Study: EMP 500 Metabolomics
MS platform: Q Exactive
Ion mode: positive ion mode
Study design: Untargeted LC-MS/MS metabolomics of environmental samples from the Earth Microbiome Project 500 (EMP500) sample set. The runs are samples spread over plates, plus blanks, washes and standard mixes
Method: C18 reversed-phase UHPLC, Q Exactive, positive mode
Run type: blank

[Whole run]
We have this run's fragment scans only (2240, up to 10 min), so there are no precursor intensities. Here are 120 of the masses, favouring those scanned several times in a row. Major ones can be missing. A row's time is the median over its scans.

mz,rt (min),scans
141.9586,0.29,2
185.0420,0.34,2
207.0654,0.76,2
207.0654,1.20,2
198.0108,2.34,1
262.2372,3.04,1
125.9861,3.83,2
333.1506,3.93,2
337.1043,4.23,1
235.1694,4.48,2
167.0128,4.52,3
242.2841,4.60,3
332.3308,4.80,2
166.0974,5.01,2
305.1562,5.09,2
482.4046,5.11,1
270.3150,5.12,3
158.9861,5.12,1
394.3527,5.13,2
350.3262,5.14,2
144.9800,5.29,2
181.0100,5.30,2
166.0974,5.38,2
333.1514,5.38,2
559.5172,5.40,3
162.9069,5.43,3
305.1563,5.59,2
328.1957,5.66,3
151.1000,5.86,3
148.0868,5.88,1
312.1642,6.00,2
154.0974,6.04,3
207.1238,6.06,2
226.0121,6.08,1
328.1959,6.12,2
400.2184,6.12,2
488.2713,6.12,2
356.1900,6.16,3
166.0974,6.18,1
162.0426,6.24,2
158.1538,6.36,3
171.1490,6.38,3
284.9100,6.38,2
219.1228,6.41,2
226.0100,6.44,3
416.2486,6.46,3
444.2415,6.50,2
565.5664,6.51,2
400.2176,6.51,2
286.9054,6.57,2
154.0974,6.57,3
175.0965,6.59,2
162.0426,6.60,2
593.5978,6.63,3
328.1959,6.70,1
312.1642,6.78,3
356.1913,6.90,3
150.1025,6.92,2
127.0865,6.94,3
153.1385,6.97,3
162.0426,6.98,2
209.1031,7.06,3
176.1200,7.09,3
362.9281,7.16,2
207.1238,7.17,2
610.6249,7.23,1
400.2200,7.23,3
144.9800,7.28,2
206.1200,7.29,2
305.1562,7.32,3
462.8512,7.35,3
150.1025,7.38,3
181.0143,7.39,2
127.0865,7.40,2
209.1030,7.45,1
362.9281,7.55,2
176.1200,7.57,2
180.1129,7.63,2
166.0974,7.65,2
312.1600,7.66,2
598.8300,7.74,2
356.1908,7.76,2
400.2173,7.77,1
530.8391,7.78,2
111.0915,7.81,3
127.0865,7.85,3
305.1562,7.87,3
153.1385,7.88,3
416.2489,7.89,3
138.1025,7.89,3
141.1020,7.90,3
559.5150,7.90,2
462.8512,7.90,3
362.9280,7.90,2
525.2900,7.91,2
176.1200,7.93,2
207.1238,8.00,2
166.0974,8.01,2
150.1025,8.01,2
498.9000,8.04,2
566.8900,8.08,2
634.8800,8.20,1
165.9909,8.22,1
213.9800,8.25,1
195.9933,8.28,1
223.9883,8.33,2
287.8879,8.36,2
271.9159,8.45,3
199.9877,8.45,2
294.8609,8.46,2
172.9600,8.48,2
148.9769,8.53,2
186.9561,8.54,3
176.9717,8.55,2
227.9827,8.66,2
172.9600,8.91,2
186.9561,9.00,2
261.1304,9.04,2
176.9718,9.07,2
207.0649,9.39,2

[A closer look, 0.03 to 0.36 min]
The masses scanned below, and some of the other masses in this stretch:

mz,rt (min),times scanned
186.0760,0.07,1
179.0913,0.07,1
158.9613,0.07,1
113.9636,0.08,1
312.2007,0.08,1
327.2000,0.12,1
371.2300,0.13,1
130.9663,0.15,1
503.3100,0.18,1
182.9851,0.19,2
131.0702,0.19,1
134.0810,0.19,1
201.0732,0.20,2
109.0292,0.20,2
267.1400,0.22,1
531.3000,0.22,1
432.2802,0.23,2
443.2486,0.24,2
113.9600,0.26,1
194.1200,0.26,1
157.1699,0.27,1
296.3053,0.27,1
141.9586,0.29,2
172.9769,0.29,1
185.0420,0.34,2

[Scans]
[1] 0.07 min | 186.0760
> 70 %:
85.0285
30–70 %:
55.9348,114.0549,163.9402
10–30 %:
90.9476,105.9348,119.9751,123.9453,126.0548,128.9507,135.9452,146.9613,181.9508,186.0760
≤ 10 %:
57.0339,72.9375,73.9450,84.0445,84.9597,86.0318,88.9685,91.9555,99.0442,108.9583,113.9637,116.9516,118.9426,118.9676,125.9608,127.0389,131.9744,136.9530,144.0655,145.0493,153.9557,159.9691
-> Composition C8H12NO4+; not identified further. A better scan would help confirm this.

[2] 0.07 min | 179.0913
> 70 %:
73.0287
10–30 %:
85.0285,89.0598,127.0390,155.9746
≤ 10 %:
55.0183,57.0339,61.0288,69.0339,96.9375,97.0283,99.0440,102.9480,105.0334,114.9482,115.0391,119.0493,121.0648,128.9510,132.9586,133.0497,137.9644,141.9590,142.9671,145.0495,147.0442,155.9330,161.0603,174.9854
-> C7H15O5+; most likely C7H14O5 as [M+H]+. No structure assigned. A better scan would help confirm this. Estimated probability 0.73.
Peak assignments:
145.0495 = C6H9O4+
127.0390 = C6H7O3+
97.0283 = C5H5O2+
89.0598 = C4H9O2+ (loss of C3H6O3)
85.0285 = C4H5O2+
73.0287 = C3H5O2+
Possible structures for C7H14O5 [M+H]+ (probability):
0.15 2-ethoxyoxane-3,4,5-triol, CCOC1OCC(O)C(O)C1O
0.03 5,6-dimethoxyoxane-3,4-diol, COC1OCC(O)C(O)C1OC
0.82 something else

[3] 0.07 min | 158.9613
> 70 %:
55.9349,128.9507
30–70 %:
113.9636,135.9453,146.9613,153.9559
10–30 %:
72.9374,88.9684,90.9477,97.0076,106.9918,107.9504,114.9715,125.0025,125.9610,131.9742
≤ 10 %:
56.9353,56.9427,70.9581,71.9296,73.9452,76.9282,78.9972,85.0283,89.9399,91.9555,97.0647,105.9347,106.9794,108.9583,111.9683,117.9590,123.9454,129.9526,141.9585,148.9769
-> Likely salt cluster ion. Estimated probability 0.80.

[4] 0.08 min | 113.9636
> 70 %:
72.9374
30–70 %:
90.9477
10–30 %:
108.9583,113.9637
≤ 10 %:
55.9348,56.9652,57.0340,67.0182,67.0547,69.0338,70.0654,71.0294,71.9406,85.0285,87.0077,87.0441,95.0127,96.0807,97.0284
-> Likely iron adduct ion: FeC2H4NO+. Estimated probability 0.97.

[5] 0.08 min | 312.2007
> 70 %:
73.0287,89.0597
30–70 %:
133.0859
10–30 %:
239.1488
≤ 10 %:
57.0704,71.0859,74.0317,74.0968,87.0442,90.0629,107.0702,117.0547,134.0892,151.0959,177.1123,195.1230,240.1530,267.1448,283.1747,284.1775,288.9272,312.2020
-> Best ion formula, uncertain: C13H30NO7+. This spectrum alone may not be enough to confirm it. Estimated probability 0.58.
Peak assignments:
312.2020 = C13H30NO7+ (precursor)
283.1747 = C12H27O7+ (loss of CH3N)
239.1488 = C10H23O6+ (loss of C3H7NO)
177.1123 = C8H17O4+
89.0597 = C4H9O2+
73.0287 = C3H5O2+
Possible structures for C13H26O7 [M+NH4]+ (probability):
0.07 CCOC(=O)CCOCCOCCOCCOCCO
0.07 CC(=O)COCCOCCOCCOCCOCCO
0.05 CCC(=O)OCCOCCOCCOCCOCCO (in silico)
0.04 OCCOCCOCCOCCOCCOCC1CO1
0.77 something else

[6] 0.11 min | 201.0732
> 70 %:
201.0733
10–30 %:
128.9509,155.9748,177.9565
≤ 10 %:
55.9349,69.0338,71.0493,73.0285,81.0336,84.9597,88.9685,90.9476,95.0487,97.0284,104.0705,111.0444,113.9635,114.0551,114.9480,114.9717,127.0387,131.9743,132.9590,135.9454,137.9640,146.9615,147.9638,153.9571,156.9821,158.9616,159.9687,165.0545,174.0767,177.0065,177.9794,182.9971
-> Likely inorganic or metal-containing ion. Estimated probability 0.80.

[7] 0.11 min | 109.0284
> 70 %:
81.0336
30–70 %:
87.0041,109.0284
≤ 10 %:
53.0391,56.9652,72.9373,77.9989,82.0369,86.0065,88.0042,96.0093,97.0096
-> Composition C6H5O2+; not identified further. Estimated probability 0.96.
Peak assignments:
109.0284 = C6H5O2+ (precursor)
81.0336 = C5H5O+ (loss of CO)
53.0391 = C4H5+ (loss of C2O2)

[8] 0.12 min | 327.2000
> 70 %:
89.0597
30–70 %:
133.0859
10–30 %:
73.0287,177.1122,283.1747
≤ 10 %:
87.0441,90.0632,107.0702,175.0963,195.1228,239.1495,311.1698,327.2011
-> [M+H]+ of C14H30O8, probably heptaethylene glycol, OCCOCCOCCOCCOCCOCCOCCO. Estimated probability 0.74. Class: Organooxygen compounds.
Peak assignments:
327.2011 = C14H31O8+ (precursor)
283.1747 = C12H27O7+ (loss of C2H4O)
177.1122 = C8H17O4+ (piece *CCOCCOCCOCCO)
89.0597 = C4H9O2+ (piece *CCOCCO)
87.0441 = C4H7O2+
73.0287 = C3H5O2+
Possible structures for C14H30O8 [M+H]+ (probability):
0.74 heptaethylene glycol, OCCOCCOCCOCCOCCOCCOCCO
0.26 something else

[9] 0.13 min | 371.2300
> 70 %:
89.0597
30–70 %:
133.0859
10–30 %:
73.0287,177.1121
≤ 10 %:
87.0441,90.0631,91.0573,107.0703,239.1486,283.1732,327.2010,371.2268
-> [M+H]+ of C16H34O9; probably Octaethylene glycol, OCCOCCOCCOCCOCCOCCOCCOCCO or a near isomer. Estimated probability 0.77.
Peak assignments:
371.2268 = C16H35O9+ (precursor)
327.2010 = C14H31O8+ (loss of C2H4O)
177.1121 = C8H17O4+
89.0597 = C4H9O2+
87.0441 = C4H7O2+
73.0287 = C3H5O2+
Possible structures for C16H34O9 [M+H]+ (probability):
0.46 Octaethylene glycol, OCCOCCOCCOCCOCCOCCOCCOCCO
0.54 something else

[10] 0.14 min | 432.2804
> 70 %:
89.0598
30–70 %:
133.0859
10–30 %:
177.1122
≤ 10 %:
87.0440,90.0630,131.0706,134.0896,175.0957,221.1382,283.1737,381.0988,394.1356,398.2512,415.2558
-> [M+NH4]+ of C18H38O10, probably Nonaethylene glycol, OCCOCCOCCOCCOCCOCCOCCOCCOCCO. Estimated probability 0.88. Class: Organooxygen compounds.
Peak assignments:
415.2558 = C18H39O10+ (loss of NH3)
177.1122 = C8H17O4+ (piece *CCOCCOCCOCCO)
89.0598 = C4H9O2+ (piece *CCOCCO)
87.0440 = C4H7O2+
Possible structures for C18H38O10 [M+NH4]+ (probability):
0.88 Nonaethylene glycol, OCCOCCOCCOCCOCCOCCOCCOCCOCCO
0.12 something else

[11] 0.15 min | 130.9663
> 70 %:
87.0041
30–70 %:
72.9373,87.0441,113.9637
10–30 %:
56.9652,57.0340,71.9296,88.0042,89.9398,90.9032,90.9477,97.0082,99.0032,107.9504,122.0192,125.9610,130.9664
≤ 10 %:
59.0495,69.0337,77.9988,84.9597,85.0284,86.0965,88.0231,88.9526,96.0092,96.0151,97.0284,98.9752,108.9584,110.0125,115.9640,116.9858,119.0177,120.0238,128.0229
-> Likely iron adduct ion: FeC2H5NO2+. Estimated probability 0.97.

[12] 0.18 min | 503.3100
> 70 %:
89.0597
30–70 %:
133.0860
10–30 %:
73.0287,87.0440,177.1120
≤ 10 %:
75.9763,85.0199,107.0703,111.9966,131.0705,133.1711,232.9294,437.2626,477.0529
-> Candidate ion formulas, none certain: C24H49NaO7P+ 0.51; C28H43N2O6+ 0.28. If right, neutral C24H49O7P, [M+Na]+. If C24H49NaO7P+: assigned ions: 87.0440 C4H7O2+, 73.0287 C3H5O2+. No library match.

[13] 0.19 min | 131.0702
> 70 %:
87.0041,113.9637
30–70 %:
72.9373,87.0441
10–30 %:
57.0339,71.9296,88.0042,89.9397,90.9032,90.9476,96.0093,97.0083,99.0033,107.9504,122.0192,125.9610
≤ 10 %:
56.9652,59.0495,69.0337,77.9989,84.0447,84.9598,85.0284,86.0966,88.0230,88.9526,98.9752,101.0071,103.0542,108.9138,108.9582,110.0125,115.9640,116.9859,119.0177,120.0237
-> Best ion formula, uncertain: C6H11O3+. A better scan would help confirm this. Some main peaks are unassigned, so the spectrum may be mixed.

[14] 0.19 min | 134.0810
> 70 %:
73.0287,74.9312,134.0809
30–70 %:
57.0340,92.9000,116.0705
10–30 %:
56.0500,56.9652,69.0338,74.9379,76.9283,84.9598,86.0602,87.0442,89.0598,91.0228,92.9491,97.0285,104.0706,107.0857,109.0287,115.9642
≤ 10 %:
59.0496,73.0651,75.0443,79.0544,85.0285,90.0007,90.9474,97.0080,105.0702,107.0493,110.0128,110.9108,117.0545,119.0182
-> Composition C5H12NO3+; not identified further.

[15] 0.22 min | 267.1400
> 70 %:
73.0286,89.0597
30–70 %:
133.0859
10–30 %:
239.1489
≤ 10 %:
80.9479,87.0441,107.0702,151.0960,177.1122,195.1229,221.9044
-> Fragments with one fitting formula: 89.0597 C4H9O2+, 73.0286 C3H5O2+. Often a marker: 89.0597 (polyethylene glycol unit); isomers are possible. No confident formula. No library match.

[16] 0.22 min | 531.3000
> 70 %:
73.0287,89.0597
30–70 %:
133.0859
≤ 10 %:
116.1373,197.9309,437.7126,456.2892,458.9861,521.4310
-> Best ion formula, uncertain: C23H47O13+. Estimated probability 0.70.
Peak assignments:
89.0597 = C4H9O2+
73.0287 = C3H5O2+
Possible structures for C23H46O13 [M+H]+ (probability):
0.11 O=C(O)CCOCCOCCOCCOCCOCCOCCOCCOCCOCCOCCO
0.07 O=COCCOCCOCCOCCOCCOCCOCCOCCOCCOCCOCCO (in silico)
0.06 COC(=O)COCCOCCOCCOCCOCCOCCOCCOCCOCCOCCO
0.76 something else

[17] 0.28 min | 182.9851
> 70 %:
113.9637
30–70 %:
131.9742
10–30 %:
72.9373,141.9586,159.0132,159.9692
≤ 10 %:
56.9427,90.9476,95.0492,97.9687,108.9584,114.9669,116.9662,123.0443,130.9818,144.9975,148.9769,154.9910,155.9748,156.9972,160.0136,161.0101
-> Likely inorganic or metal-containing ion. Estimated probability 0.80.

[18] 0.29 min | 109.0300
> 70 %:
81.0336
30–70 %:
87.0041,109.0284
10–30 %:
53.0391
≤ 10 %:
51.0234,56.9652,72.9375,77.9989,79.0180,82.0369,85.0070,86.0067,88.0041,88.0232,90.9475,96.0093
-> C6H5O2+; most likely C6H4O2 as [M+H]+. No structure assigned. Estimated probability 0.80.
Peak assignments:
109.0284 = C6H5O2+ (precursor)
81.0336 = C5H5O+ (loss of CO)
79.0180 = C5H3O+ (loss of CH2O)
53.0391 = C4H5+ (loss of C2O2)
Possible structures for C6H4O2 [M+H]+ (probability):
0.30 1,4-benzoquinone, O=C1C=CC(=O)C=C1
0.07 1,2-Benzoquinone, O=C1C=CC=CC1=O
0.04 7-oxabicyclo[2.2.1]hepta-3,5-dien-2-one, O=C1C=C2C=CC1O2
0.59 something else

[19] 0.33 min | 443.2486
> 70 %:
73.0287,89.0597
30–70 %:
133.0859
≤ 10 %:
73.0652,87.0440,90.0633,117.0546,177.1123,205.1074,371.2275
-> C19H39O11+; most likely C19H38O11 as [M+H]+. No structure assigned. Estimated probability 0.76.
Peak assignments:
177.1123 = C8H17O4+
89.0597 = C4H9O2+
87.0440 = C4H7O2+
73.0287 = C3H5O2+
Possible structures for C19H38O11 [M+H]+ (probability):
0.17 O=COCCOCCOCCOCCOCCOCCOCCOCCOCCO (in silico)
0.05 O=C(O)CCOCCOCCOCCOCCOCCOCCOCCOCCO
0.78 something else

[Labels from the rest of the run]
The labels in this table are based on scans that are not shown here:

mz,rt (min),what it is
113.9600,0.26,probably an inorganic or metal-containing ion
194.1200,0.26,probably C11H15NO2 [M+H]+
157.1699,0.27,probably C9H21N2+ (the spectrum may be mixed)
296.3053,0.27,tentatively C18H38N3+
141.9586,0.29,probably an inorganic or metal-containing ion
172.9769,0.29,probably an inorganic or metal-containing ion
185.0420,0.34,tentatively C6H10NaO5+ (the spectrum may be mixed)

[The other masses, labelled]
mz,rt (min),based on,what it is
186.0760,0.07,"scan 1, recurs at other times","probably C8H12NO4+ (perhaps background, or a peak's tail)"
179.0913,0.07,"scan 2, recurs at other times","probably C7H14O5 [M+H]+ (perhaps background, or a peak's tail)"
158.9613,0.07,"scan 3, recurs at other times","probably a salt cluster ion (perhaps background, or a peak's tail)"
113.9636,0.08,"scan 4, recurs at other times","probably an iron adduct ion (perhaps background, or a peak's tail)"
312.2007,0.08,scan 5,tentatively C13H30NO7+
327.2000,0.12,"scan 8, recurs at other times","likely heptaethylene glycol, C14H30O8 [M+H]+, usually a lab contaminant (perhaps background, or a peak's tail)"
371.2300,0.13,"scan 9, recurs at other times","likely Octaethylene glycol or an isomer, C16H34O9 [M+H]+, usually a lab contaminant (perhaps background, or a peak's tail)"
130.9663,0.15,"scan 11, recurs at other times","probably an iron adduct ion (perhaps background, or a peak's tail)"
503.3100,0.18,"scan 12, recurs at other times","unknown (perhaps background, or a peak's tail)"
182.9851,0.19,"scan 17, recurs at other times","probably an inorganic or metal-containing ion (perhaps background, or a peak's tail)"
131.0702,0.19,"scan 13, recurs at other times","tentatively C6H11O3+ (the spectrum may be mixed) (perhaps background, or a peak's tail)"
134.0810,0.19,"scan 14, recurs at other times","probably C5H12NO3+ (perhaps background, or a peak's tail)"
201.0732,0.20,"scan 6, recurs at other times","probably an inorganic or metal-containing ion (perhaps background, or a peak's tail)"
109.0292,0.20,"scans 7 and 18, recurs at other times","probably C6H4O2 [M+H]+ (perhaps background, or a peak's tail)"
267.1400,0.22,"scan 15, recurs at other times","unknown (perhaps background, or a peak's tail)"
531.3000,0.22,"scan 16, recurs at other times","tentatively C23H47O13+ (perhaps background, or a peak's tail)"
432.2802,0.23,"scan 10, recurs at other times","likely Nonaethylene glycol, C18H38O10 [M+NH4]+, usually a lab contaminant (perhaps background, or a peak's tail)"
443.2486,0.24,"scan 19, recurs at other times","probably C19H38O11 [M+H]+ (perhaps background, or a peak's tail)"